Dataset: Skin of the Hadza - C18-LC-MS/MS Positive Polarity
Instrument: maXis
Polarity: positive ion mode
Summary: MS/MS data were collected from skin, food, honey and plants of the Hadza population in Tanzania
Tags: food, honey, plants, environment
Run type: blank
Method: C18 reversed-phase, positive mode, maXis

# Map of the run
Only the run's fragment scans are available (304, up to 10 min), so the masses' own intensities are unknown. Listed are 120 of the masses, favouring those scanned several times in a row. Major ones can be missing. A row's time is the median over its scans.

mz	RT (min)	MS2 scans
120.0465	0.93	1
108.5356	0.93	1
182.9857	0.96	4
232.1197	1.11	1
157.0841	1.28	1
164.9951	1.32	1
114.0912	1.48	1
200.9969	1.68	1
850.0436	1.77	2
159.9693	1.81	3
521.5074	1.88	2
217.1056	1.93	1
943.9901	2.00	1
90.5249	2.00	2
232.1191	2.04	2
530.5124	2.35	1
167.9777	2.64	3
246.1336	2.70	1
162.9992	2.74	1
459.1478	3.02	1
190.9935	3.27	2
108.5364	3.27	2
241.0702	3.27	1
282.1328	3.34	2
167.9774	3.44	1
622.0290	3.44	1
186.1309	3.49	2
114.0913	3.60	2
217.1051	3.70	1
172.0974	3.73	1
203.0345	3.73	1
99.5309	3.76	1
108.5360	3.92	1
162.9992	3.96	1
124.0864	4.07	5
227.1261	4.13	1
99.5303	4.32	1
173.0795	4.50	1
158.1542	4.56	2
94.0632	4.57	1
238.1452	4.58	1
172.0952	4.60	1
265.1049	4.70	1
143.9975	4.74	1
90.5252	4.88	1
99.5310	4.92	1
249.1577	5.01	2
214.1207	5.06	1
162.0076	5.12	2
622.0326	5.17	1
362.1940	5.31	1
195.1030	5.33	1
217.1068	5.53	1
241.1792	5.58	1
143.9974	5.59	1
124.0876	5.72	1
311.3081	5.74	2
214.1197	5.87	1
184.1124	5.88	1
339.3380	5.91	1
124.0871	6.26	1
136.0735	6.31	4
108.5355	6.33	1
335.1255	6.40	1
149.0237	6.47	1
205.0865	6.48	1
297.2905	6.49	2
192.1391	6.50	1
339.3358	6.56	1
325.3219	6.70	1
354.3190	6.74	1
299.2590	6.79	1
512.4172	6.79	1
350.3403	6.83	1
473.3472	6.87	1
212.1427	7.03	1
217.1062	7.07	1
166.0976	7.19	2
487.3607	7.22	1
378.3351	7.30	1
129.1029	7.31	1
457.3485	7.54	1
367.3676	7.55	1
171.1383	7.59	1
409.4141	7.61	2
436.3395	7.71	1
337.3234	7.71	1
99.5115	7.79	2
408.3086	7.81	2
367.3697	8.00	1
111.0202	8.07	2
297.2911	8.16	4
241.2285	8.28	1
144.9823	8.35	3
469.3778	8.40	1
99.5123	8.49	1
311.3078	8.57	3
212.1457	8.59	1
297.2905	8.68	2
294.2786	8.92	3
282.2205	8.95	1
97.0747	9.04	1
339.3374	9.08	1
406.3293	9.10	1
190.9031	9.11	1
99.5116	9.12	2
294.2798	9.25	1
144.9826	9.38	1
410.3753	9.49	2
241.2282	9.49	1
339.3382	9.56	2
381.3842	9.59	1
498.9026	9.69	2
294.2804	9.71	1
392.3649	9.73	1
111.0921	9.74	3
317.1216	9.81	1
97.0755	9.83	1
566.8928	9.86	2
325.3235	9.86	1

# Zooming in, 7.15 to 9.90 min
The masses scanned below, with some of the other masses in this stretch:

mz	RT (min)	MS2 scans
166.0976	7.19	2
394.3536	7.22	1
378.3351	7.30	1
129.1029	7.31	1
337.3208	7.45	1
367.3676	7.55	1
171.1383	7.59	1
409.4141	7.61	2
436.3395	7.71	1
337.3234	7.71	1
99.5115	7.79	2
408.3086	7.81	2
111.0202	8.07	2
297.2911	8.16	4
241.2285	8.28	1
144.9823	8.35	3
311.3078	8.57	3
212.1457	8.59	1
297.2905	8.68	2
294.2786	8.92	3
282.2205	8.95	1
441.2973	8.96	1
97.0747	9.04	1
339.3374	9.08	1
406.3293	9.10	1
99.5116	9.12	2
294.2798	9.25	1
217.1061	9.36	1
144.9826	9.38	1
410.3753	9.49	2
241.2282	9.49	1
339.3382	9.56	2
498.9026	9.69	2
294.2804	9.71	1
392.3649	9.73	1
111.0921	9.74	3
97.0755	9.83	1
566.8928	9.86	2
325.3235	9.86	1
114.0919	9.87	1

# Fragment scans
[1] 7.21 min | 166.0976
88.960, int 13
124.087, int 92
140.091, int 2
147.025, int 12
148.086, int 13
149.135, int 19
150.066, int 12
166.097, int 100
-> Likely formula C8H11N3O ([M+H]+, ion C8H12N3O+).
Assigned peaks: 166.097 = C8H12N3O+ precursor; 150.066 = C7H8N3O+ loss of CH4; 124.087 = C6H10N3+ loss of C2H2O
Candidates for C8H11N3O [M+H]+, with the chance of each: CC(=O)Nc1nc(N)ccc1C (in silico), p=7%; CC(=O)Nc1ccc(C)c(N)n1 (in silico), p=4%; CC(=O)Nc1cc(C)cc(N)n1 (in silico), p=4%; none of these, p=85%

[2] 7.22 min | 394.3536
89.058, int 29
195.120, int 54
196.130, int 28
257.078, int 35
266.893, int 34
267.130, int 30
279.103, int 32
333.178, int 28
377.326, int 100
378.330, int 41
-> Neutral losses: NH3 to 377.326.

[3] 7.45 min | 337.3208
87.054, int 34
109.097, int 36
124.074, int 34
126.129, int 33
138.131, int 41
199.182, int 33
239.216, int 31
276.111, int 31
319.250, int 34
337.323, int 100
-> By mass alone: 126.129 C8H16N+.

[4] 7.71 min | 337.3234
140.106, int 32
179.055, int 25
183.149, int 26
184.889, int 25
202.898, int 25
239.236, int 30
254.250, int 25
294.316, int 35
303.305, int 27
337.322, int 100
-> Best ion formula, uncertain: C21H41N2O+. A better scan would help confirm this.

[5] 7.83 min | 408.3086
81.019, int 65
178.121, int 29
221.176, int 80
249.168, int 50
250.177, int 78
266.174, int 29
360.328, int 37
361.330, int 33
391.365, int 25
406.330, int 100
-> Best ion formula, uncertain: C24H42NO4+. A better scan would help confirm this. Much of the strong signal is not assigned to this ion.

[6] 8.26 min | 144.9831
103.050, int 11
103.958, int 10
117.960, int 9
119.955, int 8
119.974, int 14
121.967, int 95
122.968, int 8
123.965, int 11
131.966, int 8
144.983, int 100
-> Probably not a sample metabolite as such: iron adduct ion, FeC3H7NO2+. A better scan would help confirm this.

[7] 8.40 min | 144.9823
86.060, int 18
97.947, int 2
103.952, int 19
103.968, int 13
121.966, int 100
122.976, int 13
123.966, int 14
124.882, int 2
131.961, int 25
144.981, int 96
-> Reads as inorganic or metal-containing ion.

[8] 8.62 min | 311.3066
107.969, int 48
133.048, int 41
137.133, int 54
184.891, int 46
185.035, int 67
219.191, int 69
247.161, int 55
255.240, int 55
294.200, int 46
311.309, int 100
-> By mass alone: 137.133 C10H17+.

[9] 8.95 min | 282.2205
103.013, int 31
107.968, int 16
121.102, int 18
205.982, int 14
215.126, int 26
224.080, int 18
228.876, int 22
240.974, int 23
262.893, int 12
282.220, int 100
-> Best ion formula, uncertain: C20H28N+. A better scan would help confirm this.

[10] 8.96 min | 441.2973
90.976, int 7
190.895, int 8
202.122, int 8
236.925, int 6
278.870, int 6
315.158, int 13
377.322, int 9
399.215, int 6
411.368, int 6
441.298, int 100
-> Best ion formula, uncertain: C26H42NaO4+. This ion alone may not settle the call.

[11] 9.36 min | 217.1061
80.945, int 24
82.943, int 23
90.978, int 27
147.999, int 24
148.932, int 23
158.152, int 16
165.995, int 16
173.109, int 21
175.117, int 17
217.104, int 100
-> Reads as inorganic or metal-containing ion. A better scan would help confirm this.

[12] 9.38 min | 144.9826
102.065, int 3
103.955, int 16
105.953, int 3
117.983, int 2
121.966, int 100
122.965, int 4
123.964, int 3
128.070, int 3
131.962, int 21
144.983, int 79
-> Probably not a sample metabolite as such: iron adduct ion, FeC3H7NO2+. A better scan would help confirm this.

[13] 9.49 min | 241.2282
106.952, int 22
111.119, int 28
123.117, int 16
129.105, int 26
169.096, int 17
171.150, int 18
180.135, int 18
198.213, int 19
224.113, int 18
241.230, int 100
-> Best ion formula, uncertain: C14H29N2O+. A better scan would help confirm this.

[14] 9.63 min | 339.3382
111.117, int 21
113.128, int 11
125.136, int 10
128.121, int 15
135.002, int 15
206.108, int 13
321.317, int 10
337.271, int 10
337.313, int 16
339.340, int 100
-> By mass alone: 111.117 C8H15+.

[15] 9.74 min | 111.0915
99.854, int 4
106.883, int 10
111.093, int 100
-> Best ion formula, uncertain: C6H11N2+. A better scan would help confirm this.

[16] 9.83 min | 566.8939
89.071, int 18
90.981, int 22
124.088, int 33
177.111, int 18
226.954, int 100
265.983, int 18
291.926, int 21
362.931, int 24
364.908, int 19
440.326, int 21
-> By mass alone: 89.071 C3H9N2O+.

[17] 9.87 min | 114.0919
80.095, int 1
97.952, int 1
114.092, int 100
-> Composition C6H12NO+; not identified further. A better scan would help confirm this.

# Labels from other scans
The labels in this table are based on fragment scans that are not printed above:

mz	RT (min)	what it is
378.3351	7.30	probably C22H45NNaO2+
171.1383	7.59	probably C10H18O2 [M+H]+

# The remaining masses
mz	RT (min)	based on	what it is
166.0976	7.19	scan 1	probably C8H11N3O [M+H]+
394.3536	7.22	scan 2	not assigned
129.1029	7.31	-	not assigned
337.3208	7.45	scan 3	not assigned
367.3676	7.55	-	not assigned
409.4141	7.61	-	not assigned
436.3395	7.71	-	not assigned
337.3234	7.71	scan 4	tentatively C21H41N2O+
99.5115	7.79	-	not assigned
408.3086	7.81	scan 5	tentatively C24H42NO4+ (the spectrum may be mixed)
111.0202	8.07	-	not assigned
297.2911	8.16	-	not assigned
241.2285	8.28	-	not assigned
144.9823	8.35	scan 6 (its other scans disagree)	probably an iron adduct ion
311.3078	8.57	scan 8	not assigned
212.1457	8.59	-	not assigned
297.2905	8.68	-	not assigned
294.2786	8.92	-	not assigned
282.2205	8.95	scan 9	tentatively C20H28N+
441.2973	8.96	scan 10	tentatively C26H42NaO4+
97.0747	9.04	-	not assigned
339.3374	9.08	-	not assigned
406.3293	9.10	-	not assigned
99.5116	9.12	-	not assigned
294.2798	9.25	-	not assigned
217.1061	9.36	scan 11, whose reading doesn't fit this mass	not assigned
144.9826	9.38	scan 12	probably an iron adduct ion
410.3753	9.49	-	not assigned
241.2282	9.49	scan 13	tentatively C14H29N2O+
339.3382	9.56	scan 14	not assigned
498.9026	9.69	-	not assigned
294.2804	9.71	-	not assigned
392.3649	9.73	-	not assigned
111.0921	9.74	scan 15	tentatively C6H11N2+
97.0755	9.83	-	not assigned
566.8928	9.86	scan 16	not assigned
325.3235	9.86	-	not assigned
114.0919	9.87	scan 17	probably C6H12NO+